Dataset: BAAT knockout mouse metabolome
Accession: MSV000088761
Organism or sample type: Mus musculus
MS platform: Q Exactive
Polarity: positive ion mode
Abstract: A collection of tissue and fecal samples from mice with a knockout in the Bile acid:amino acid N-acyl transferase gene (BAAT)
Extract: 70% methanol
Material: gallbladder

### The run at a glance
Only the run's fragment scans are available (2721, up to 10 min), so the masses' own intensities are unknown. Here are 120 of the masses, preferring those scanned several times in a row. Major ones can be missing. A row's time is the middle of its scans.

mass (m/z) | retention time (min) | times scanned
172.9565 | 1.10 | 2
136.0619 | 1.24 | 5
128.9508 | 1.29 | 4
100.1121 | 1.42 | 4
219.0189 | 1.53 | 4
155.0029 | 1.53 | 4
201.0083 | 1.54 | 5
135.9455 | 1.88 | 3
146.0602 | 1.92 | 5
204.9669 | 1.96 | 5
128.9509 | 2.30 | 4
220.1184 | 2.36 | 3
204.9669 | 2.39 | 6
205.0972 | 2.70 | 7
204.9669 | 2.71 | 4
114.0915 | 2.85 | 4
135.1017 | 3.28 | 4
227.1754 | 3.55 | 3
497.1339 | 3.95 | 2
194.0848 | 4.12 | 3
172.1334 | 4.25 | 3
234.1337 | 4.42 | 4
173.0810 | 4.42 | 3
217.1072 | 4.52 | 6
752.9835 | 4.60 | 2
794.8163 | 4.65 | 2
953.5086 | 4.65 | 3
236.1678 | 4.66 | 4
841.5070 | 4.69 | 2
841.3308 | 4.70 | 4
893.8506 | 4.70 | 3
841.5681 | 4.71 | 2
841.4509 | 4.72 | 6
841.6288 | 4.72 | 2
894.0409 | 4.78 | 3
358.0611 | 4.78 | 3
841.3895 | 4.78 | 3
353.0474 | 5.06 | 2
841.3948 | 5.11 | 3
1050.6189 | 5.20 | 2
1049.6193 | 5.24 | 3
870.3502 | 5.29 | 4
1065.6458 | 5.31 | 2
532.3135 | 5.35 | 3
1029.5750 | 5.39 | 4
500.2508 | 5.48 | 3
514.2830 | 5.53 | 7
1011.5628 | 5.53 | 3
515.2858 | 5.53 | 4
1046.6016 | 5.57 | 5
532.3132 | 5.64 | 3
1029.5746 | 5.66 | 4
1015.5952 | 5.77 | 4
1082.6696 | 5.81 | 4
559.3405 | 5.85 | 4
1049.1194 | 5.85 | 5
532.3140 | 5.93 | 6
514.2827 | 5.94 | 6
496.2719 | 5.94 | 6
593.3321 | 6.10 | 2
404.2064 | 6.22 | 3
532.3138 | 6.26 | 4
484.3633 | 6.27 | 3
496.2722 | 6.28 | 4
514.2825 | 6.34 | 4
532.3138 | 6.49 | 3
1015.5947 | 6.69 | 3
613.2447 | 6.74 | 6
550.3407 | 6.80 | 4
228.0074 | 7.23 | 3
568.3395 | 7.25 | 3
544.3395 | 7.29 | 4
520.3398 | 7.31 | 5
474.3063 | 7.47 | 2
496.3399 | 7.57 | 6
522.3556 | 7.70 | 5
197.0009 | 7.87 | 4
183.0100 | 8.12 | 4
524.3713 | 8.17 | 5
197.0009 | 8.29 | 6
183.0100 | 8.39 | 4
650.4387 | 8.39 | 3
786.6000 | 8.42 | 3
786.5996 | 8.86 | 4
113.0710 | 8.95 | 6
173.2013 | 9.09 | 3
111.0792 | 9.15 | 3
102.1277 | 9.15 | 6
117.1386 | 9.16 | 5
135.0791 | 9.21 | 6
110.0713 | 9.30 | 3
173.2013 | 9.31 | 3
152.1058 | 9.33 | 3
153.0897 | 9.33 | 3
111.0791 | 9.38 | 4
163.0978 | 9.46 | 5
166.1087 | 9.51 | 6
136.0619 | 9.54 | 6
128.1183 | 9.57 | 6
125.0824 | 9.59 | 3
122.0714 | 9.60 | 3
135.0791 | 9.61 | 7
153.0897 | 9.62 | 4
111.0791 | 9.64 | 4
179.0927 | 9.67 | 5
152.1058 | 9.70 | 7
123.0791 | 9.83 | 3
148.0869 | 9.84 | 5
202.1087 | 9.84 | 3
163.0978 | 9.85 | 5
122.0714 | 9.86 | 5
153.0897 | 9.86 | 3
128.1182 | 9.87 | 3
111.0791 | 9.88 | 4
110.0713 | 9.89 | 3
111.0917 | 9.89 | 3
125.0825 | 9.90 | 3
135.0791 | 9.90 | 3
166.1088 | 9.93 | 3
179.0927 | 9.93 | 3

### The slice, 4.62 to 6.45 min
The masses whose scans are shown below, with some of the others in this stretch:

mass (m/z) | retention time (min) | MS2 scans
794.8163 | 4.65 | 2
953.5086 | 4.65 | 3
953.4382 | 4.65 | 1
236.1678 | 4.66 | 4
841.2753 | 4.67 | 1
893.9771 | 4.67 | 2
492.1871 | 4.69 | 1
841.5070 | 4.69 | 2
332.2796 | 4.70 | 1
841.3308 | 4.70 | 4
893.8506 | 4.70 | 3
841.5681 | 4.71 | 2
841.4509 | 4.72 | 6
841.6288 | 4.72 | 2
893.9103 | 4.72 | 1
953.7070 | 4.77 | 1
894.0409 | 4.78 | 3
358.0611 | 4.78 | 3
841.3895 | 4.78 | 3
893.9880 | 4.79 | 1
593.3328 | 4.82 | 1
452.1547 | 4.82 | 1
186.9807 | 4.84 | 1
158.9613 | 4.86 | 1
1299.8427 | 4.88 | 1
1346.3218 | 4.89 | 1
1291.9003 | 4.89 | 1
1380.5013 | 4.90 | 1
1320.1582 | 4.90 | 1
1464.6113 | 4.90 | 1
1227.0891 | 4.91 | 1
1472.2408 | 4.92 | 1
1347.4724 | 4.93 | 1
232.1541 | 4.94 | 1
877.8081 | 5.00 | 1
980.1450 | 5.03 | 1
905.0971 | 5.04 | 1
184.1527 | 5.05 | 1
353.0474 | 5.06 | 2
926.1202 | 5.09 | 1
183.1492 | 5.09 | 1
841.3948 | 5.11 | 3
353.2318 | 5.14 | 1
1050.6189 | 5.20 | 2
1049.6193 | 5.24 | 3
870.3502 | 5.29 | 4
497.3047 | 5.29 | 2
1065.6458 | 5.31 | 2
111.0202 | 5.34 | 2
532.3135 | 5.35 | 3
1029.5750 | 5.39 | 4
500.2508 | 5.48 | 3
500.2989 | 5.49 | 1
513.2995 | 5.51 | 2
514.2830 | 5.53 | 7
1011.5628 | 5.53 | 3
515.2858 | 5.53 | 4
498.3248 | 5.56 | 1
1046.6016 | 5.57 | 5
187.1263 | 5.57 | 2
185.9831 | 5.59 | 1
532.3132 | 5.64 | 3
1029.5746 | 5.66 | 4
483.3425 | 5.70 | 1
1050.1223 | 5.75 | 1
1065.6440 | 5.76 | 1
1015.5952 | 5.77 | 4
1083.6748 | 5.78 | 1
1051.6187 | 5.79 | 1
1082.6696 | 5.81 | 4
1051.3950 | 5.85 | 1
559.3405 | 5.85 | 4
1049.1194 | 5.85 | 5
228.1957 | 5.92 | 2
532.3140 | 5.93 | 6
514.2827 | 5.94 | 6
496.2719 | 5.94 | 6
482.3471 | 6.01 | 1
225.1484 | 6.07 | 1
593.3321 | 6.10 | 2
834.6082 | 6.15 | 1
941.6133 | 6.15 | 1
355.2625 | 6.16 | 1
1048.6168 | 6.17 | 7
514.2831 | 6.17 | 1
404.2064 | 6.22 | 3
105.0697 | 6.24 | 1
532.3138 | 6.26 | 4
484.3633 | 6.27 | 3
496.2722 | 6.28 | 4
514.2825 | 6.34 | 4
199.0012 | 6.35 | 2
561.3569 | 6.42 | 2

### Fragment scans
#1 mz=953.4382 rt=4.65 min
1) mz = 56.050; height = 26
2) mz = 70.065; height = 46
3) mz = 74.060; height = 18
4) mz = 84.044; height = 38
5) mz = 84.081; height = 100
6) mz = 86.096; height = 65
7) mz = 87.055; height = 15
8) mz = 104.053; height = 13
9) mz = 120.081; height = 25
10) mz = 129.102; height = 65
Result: Fragments with one fitting formula: 129.102 C6H13N2O+, 120.081 C8H10N+, 87.055 C3H7N2O+, 86.096 C5H12N+, 84.081 C5H10N+, 84.044 C4H6NO+, 74.060 C3H8NO+, 70.065 C4H8N+, 56.050 C3H6N+. No confident formula. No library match.

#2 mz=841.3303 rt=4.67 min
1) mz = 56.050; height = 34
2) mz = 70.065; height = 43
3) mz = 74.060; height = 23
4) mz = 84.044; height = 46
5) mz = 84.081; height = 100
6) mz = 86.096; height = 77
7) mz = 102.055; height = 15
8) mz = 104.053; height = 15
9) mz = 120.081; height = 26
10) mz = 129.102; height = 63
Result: Fragments with one fitting formula: 129.102 C6H13N2O+, 120.081 C8H10N+, 102.055 C4H8NO2+, 86.096 C5H12N+, 84.081 C5H10N+, 84.044 C4H6NO+, 74.060 C3H8NO+, 70.065 C4H8N+, 56.050 C3H6N+. No confident formula. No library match.

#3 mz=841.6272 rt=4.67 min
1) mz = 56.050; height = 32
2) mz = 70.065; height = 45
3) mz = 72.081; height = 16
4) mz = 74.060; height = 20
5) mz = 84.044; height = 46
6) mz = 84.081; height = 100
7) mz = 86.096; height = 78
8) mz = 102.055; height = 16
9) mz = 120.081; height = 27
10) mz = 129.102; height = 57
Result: Fragments with one fitting formula: 129.102 C6H13N2O+, 120.081 C8H10N+, 102.055 C4H8NO2+, 86.096 C5H12N+, 84.081 C5H10N+, 84.044 C4H6NO+, 74.060 C3H8NO+, 72.081 C4H10N+, 70.065 C4H8N+, 56.050 C3H6N+. No confident formula. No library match.

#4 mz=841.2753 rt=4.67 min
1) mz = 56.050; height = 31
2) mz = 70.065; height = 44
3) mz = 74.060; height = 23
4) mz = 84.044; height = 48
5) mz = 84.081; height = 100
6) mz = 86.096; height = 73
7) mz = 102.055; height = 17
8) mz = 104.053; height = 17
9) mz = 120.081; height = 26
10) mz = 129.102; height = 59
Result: Fragments with one fitting formula: 129.102 C6H13N2O+, 120.081 C8H10N+, 102.055 C4H8NO2+, 86.096 C5H12N+, 84.081 C5H10N+, 84.044 C4H6NO+, 74.060 C3H8NO+, 70.065 C4H8N+, 56.050 C3H6N+. No confident formula. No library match.

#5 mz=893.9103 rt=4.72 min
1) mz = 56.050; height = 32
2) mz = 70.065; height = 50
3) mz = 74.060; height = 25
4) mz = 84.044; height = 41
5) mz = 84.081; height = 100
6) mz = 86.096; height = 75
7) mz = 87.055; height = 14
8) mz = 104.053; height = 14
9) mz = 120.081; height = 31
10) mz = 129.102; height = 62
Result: Fragments with one fitting formula: 129.102 C6H13N2O+, 120.081 C8H10N+, 87.055 C3H7N2O+, 86.096 C5H12N+, 84.081 C5H10N+, 84.044 C4H6NO+, 74.060 C3H8NO+, 70.065 C4H8N+, 56.050 C3H6N+. No confident formula. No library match.

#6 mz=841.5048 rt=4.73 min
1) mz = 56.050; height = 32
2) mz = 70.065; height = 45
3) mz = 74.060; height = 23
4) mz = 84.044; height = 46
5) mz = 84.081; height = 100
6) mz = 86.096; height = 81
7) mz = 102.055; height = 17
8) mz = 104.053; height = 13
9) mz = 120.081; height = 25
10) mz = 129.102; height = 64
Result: Ion formula probably C43H73N2O14+. Another ion of the same compound would help confirm this. Estimated probability 0.77.
Peak assignments:
56.050 C3H6N+
70.065 C4H8N+
74.060 C3H8NO+
84.044 C4H6NO+
84.081 C5H10N+
86.096 C5H12N+
102.055 C4H8NO2+
120.081 C8H10N+
129.102 C6H13N2O+

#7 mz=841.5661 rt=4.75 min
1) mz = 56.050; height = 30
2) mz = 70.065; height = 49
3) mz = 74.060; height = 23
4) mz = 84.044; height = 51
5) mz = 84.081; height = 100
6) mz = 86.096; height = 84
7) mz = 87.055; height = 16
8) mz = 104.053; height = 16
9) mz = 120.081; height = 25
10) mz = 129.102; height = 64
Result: Fragments with one fitting formula: 129.102 C6H13N2O+, 120.081 C8H10N+, 87.055 C3H7N2O+, 86.096 C5H12N+, 84.081 C5H10N+, 84.044 C4H6NO+, 74.060 C3H8NO+, 70.065 C4H8N+, 56.050 C3H6N+. No confident formula. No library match.

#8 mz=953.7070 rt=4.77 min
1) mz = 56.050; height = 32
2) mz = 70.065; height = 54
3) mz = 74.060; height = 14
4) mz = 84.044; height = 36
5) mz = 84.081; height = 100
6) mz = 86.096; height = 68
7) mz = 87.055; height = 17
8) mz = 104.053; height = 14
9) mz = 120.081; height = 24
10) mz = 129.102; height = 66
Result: Fragments with one fitting formula: 129.102 C6H13N2O+, 120.081 C8H10N+, 87.055 C3H7N2O+, 86.096 C5H12N+, 84.081 C5H10N+, 84.044 C4H6NO+, 74.060 C3H8NO+, 70.065 C4H8N+, 56.050 C3H6N+. No confident formula. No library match.

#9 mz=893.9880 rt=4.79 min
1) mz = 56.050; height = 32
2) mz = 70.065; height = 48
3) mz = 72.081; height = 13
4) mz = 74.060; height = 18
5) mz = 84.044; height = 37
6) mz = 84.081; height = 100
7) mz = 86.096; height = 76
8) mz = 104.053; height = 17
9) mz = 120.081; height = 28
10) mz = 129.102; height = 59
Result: Fragments with one fitting formula: 129.102 C6H13N2O+, 120.081 C8H10N+, 86.096 C5H12N+, 84.081 C5H10N+, 84.044 C4H6NO+, 74.060 C3H8NO+, 72.081 C4H10N+, 70.065 C4H8N+, 56.050 C3H6N+. No confident formula. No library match.

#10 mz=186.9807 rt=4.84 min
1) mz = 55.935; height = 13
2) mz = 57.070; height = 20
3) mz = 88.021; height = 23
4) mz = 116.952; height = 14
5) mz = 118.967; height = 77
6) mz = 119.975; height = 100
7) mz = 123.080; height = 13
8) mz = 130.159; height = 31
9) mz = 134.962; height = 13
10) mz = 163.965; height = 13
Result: Likely inorganic or metal-containing ion. Estimated probability 0.80.

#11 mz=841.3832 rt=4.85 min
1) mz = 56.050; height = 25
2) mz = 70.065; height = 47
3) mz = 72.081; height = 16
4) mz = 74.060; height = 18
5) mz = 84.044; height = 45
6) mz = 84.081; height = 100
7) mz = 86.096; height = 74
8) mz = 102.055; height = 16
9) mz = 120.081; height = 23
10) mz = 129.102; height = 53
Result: Fragments with one fitting formula: 129.102 C6H13N2O+, 120.081 C8H10N+, 102.055 C4H8NO2+, 86.096 C5H12N+, 84.081 C5H10N+, 84.044 C4H6NO+, 74.060 C3H8NO+, 72.081 C4H10N+, 70.065 C4H8N+, 56.050 C3H6N+. No confident formula. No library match.

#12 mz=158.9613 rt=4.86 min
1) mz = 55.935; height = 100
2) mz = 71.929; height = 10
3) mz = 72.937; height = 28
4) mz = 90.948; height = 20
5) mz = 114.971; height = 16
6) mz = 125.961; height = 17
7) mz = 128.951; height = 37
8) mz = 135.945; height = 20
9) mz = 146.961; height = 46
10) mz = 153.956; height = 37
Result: Likely inorganic or metal-containing ion. Estimated probability 0.80.

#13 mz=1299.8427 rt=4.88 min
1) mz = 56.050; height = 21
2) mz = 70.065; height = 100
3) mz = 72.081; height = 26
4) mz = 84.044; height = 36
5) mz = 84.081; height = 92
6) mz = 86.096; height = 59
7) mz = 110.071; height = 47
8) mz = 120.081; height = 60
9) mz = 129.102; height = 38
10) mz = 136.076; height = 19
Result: Fragments with one fitting formula: 136.076 C8H10NO+, 129.102 C6H13N2O+, 120.081 C8H10N+, 110.071 C5H8N3+, 86.096 C5H12N+, 84.081 C5H10N+, 84.044 C4H6NO+, 72.081 C4H10N+, 70.065 C4H8N+, 56.050 C3H6N+. No confident formula. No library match.

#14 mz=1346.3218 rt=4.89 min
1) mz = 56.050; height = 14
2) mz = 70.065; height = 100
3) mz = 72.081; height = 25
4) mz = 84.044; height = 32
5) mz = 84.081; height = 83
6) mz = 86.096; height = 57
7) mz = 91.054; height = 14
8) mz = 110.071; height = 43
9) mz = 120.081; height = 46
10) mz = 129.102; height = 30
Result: Fragments with one fitting formula: 129.102 C6H13N2O+, 120.081 C8H10N+, 110.071 C5H8N3+, 91.054 C7H7+, 86.096 C5H12N+, 84.081 C5H10N+, 84.044 C4H6NO+, 72.081 C4H10N+, 70.065 C4H8N+, 56.050 C3H6N+. No confident formula. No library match.

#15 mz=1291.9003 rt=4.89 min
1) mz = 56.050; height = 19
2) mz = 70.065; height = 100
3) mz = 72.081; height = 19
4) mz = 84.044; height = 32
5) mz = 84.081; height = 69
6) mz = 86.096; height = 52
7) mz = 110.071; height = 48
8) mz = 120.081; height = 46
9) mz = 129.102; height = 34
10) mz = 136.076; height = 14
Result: Fragments with one fitting formula: 136.076 C8H10NO+, 129.102 C6H13N2O+, 120.081 C8H10N+, 110.071 C5H8N3+, 86.096 C5H12N+, 84.081 C5H10N+, 84.044 C4H6NO+, 72.081 C4H10N+, 70.065 C4H8N+, 56.050 C3H6N+. No confident formula. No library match.

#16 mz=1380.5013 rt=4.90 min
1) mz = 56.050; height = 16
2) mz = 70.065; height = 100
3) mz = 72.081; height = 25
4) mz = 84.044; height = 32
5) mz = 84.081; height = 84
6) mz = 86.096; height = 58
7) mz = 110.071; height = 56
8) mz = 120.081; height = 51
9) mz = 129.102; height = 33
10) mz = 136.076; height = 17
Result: Fragments with one fitting formula: 136.076 C8H10NO+, 129.102 C6H13N2O+, 120.081 C8H10N+, 110.071 C5H8N3+, 86.096 C5H12N+, 84.081 C5H10N+, 84.044 C4H6NO+, 72.081 C4H10N+, 70.065 C4H8N+, 56.050 C3H6N+. No confident formula. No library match.

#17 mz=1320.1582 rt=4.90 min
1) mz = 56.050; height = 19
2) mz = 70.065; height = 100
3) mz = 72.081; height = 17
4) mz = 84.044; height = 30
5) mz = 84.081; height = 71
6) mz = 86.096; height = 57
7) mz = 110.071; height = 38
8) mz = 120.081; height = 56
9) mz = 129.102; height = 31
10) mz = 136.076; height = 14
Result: Fragments with one fitting formula: 136.076 C8H10NO+, 129.102 C6H13N2O+, 120.081 C8H10N+, 110.071 C5H8N3+, 86.096 C5H12N+, 84.081 C5H10N+, 84.044 C4H6NO+, 72.081 C4H10N+, 70.065 C4H8N+, 56.050 C3H6N+. No confident formula. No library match.

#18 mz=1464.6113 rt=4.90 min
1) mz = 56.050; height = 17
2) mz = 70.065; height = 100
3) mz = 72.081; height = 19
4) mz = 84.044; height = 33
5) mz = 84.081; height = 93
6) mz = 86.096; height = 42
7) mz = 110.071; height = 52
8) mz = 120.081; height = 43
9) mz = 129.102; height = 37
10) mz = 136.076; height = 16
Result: Fragments with one fitting formula: 136.076 C8H10NO+, 129.102 C6H13N2O+, 120.081 C8H10N+, 110.071 C5H8N3+, 86.096 C5H12N+, 84.081 C5H10N+, 84.044 C4H6NO+, 72.081 C4H10N+, 70.065 C4H8N+, 56.050 C3H6N+. No confident formula. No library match.

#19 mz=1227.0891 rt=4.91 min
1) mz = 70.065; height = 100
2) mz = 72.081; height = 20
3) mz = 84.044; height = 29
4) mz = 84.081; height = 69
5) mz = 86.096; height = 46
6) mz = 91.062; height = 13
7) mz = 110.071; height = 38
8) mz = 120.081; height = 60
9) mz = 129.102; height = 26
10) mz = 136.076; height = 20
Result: Fragments with one fitting formula: 136.076 C8H10NO+, 129.102 C6H13N2O+, 120.081 C8H10N+, 110.071 C5H8N3+, 86.096 C5H12N+, 84.081 C5H10N+, 84.044 C4H6NO+, 72.081 C4H10N+, 70.065 C4H8N+. No confident formula. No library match.

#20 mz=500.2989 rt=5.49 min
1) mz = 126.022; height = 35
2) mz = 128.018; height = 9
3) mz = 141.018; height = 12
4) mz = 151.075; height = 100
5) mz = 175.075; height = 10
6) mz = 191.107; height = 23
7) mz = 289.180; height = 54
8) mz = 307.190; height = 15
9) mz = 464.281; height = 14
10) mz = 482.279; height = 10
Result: Fragments with one fitting formula: 151.075 C9H11O2+, 141.018 C6H5O4+. No confident formula. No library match.

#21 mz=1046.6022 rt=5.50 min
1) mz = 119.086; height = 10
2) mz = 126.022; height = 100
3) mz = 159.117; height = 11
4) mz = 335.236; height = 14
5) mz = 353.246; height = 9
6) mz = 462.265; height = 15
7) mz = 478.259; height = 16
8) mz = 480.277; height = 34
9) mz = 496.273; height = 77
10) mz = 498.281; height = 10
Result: Fragments with one fitting formula: 159.117 C12H15+, 119.086 C9H11+. No confident formula. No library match.

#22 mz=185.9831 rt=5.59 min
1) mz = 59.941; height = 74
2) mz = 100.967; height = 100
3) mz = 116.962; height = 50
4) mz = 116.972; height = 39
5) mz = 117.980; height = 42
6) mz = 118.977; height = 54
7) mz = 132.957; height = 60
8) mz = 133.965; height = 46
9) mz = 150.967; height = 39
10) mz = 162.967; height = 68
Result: Likely inorganic or metal-containing ion. Estimated probability 0.80.

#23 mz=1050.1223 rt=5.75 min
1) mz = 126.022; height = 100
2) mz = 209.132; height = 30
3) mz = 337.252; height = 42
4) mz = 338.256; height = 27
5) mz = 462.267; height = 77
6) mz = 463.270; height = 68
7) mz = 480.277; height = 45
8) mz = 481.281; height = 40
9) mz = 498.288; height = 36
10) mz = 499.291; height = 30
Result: No confident formula. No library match.

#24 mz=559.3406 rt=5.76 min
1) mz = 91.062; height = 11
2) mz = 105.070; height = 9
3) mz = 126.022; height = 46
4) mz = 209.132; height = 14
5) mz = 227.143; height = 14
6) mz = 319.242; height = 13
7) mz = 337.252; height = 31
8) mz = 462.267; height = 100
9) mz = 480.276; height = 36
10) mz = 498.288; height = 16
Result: Fragments with one fitting formula: 105.070 C8H9+. No confident formula. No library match.

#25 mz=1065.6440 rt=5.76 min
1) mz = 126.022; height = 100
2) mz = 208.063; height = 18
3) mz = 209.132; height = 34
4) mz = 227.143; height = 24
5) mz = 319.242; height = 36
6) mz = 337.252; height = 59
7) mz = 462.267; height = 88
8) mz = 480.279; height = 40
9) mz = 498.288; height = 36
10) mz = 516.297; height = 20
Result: No confident formula. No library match.

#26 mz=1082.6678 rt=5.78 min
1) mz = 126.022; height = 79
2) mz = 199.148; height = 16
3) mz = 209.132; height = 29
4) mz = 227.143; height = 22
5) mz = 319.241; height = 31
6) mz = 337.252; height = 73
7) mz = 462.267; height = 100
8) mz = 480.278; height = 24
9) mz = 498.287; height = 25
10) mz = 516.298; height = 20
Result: No confident formula. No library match.

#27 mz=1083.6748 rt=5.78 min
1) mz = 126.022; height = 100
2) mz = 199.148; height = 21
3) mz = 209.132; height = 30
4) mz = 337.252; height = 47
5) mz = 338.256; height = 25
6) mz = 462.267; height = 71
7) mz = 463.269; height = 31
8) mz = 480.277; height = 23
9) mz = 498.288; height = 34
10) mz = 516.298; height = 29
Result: No confident formula. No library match.

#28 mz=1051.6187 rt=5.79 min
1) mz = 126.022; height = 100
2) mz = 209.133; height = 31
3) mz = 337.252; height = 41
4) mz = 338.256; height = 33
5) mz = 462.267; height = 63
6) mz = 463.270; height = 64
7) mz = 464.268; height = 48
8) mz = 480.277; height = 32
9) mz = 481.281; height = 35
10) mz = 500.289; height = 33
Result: A weak lead: LPS 18:0, C24H48NO9P, [2M+H]+. Another ion of the same compound would help confirm this. Estimated probability 0.67.
Peak assignments:
338.256 C19H34N2O3+•
464.268 C22H44NO5P2+
500.289 C22H48NO7P2+

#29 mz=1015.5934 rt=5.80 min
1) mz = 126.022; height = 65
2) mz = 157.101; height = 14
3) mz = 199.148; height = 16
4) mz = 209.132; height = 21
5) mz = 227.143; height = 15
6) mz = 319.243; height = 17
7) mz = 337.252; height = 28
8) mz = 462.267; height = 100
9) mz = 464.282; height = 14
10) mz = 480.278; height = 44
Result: Fragments with one fitting formula: 157.101 C12H13+. No confident formula. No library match.

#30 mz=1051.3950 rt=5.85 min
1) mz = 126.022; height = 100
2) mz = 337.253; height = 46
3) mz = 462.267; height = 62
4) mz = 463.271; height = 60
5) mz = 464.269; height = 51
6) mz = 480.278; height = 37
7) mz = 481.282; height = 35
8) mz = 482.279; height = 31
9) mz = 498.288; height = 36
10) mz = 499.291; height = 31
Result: No confident formula. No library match.

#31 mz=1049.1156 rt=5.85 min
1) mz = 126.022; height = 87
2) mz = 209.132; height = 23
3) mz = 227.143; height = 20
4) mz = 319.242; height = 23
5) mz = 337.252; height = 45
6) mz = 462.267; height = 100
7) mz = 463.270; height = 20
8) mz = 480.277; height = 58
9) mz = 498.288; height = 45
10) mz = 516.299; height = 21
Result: No confident formula. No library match.

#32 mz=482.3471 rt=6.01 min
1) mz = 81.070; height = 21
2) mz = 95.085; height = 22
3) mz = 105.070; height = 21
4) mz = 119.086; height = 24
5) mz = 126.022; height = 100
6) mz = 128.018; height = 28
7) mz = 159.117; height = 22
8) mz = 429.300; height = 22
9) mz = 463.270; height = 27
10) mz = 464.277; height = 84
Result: Likely formula C27H44O6 ([M+NH4]+, ion C27H48NO6+). Estimated probability 0.91. Likely class: Steroids and steroid derivatives. A better scan would help confirm this.
Peak assignments:
81.070 C6H9+
95.085 C7H11+
105.070 C8H9+
119.086 C9H11+
159.117 C12H15+
429.300 C27H41O4+

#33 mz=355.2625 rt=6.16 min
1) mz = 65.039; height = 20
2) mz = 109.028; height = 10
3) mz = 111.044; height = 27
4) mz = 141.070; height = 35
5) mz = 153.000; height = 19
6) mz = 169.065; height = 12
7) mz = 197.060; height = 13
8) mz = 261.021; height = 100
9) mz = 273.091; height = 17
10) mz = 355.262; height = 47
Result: Composition C24H35O2+; not identified further. A better scan would help confirm this.

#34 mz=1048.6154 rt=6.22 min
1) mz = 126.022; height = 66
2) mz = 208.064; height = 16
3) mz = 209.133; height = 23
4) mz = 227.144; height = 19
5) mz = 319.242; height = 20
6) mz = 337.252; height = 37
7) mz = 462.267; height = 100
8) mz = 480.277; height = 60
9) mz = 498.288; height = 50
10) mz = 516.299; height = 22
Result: Ion formula probably C52H94N3O14S2+. Another ion of the same compound would help confirm this. Estimated probability 0.88.
Peak assignments:
126.022 C2H8NO3S+
208.064 C7H14NO4S+
227.144 C16H19O+
480.277 C26H42NO5S+
498.288 C26H44NO6S+
516.299 C26H46NO7S+

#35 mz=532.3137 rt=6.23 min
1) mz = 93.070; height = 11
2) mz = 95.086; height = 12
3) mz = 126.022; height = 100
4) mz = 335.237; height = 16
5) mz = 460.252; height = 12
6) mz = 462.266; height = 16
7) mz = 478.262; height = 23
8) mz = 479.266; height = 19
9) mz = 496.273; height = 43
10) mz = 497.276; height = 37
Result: Likely formula C26H43NO7S ([M+NH4]+, ion C26H47N2O7S+). Estimated probability 0.91. Likely class: Steroids and steroid derivatives. The selected precursor is its M+1 isotope peak.

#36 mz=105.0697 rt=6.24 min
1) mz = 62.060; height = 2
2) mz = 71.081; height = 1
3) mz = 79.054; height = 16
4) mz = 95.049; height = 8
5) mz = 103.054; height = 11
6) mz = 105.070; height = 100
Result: Composition C8H9+; not identified further. May be an in-source fragment.

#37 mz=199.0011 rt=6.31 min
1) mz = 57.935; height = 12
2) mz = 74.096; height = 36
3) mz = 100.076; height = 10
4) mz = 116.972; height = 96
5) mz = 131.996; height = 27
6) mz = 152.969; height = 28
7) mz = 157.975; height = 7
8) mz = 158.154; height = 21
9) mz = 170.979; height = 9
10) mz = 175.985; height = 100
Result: Likely inorganic or metal-containing ion. Estimated probability 0.80.

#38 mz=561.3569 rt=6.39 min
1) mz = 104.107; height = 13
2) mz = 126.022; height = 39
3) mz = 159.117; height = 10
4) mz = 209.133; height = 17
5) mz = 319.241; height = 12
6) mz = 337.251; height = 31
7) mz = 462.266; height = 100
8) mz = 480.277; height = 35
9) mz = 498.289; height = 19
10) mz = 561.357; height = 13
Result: Likely formula C28H49NO7S ([M+NH4]+, ion C28H53N2O7S+). Estimated probability 0.83. Likely class: Steroids and steroid derivatives.
Chance of each structure for C28H49NO7S [M+NH4]+:
CCOC1CCC2(C)C(C1)CC(O)C1C2CC(O)C2(C)C(C(C)CCC(=O)NCCS(=O)(=O)O)CCC12 (in silico) 7%
CCOC1CC2CC(O)CCC2(C)C2CC(O)C3(C)C(C(C)CCC(=O)NCCS(=O)(=O)O)CCC3C12 (in silico) 6%
not listed 87%
Peak assignments:
104.107 C5H14NO+
126.022 C2H8NO3S+
159.117 C12H15+
319.241 C16H35N2O2S+
337.251 C16H37N2O3S+
462.266 C26H40NO4S+
480.277 C26H42NO5S+
498.289 C26H44NO6S+
561.357 C28H53N2O7S+ (precursor)

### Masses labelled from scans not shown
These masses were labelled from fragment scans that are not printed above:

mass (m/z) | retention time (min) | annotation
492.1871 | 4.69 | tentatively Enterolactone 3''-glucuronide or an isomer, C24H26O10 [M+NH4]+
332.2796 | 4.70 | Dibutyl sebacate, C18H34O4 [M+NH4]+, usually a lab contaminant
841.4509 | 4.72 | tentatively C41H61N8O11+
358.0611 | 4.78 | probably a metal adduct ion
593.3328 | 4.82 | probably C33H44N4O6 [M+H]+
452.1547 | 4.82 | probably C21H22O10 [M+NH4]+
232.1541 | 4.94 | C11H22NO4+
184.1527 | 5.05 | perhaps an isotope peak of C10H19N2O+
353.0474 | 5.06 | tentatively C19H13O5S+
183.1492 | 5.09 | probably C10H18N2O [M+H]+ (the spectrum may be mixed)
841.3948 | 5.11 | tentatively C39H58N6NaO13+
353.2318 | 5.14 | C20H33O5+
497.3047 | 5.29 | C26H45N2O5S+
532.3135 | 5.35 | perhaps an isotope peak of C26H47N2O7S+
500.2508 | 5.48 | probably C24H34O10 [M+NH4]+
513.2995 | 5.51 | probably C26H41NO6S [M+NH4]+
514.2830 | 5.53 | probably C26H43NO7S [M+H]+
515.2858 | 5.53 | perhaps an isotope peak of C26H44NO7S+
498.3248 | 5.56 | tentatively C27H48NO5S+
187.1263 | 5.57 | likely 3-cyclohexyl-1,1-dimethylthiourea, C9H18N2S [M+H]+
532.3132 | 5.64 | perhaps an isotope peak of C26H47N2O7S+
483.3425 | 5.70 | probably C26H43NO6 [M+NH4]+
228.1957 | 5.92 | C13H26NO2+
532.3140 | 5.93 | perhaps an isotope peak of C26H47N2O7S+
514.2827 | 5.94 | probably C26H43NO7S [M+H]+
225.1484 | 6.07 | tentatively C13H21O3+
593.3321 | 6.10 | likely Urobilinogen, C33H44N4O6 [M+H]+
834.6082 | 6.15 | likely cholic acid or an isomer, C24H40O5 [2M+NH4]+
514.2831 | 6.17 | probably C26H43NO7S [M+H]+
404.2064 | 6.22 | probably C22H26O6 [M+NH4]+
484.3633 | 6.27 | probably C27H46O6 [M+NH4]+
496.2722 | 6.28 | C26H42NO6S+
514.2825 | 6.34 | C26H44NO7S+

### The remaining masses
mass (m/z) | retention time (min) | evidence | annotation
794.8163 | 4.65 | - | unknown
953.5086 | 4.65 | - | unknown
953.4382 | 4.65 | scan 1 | unknown
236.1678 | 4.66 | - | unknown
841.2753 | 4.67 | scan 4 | unknown
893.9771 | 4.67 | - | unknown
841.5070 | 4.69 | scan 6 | tentatively C43H73N2O14+
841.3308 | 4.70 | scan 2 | unknown
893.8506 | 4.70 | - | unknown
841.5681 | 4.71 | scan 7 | unknown
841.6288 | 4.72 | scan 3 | unknown
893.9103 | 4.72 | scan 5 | unknown
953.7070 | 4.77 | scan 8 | unknown
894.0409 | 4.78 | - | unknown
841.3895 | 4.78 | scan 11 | unknown
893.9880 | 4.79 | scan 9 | unknown
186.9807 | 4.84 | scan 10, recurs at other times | probably an inorganic or metal-containing ion (perhaps background, or a peak's tail)
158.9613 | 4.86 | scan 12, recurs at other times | probably an inorganic or metal-containing ion (perhaps background, or a peak's tail)
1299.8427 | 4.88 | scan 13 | unknown
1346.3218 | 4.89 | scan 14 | unknown
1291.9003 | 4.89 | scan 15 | unknown
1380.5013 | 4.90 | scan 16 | unknown
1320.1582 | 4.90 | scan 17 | unknown
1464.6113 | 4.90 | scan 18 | unknown
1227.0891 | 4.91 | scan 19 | unknown
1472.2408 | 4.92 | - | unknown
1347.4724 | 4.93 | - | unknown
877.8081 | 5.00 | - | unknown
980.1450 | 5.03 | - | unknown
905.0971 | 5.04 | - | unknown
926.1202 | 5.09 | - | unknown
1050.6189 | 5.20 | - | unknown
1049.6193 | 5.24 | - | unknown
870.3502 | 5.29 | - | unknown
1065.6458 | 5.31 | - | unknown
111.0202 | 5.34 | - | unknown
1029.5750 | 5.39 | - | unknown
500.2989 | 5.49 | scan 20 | unknown
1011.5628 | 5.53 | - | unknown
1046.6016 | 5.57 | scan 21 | unknown
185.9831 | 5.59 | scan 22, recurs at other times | probably an inorganic or metal-containing ion (perhaps background, or a peak's tail)
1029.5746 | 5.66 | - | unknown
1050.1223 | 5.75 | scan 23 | unknown
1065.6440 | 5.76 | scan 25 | unknown
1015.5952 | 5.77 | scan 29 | unknown
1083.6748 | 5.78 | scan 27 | unknown
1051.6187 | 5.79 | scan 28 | tentatively LPS 18:0, C24H48NO9P [2M+H]+
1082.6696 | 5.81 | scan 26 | unknown
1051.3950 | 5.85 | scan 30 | unknown
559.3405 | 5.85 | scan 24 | unknown
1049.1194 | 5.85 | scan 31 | unknown
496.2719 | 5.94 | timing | probably [M+H-H2O]+ of the molecule that gives 514.2827 (C26H43NO7S)
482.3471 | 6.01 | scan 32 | probably C27H44O6 [M+NH4]+
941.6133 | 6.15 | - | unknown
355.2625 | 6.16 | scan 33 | probably C24H35O2+
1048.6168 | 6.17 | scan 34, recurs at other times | tentatively C52H94N3O14S2+ (perhaps background, or a peak's tail)
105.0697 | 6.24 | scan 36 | probably C8H9+
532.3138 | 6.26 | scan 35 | perhaps an isotope peak of C26H47N2O7S+
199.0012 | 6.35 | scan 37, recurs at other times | probably an inorganic or metal-containing ion (perhaps background, or a peak's tail)
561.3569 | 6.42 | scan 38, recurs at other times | probably C28H49NO7S [M+NH4]+ (perhaps background, or a peak's tail)

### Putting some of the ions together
- At 5.94 min, 2 masses probably come from one molecule, C26H43NO7S: 514.2827 [M+H]+ and 496.2719 [M+H-H2O]+.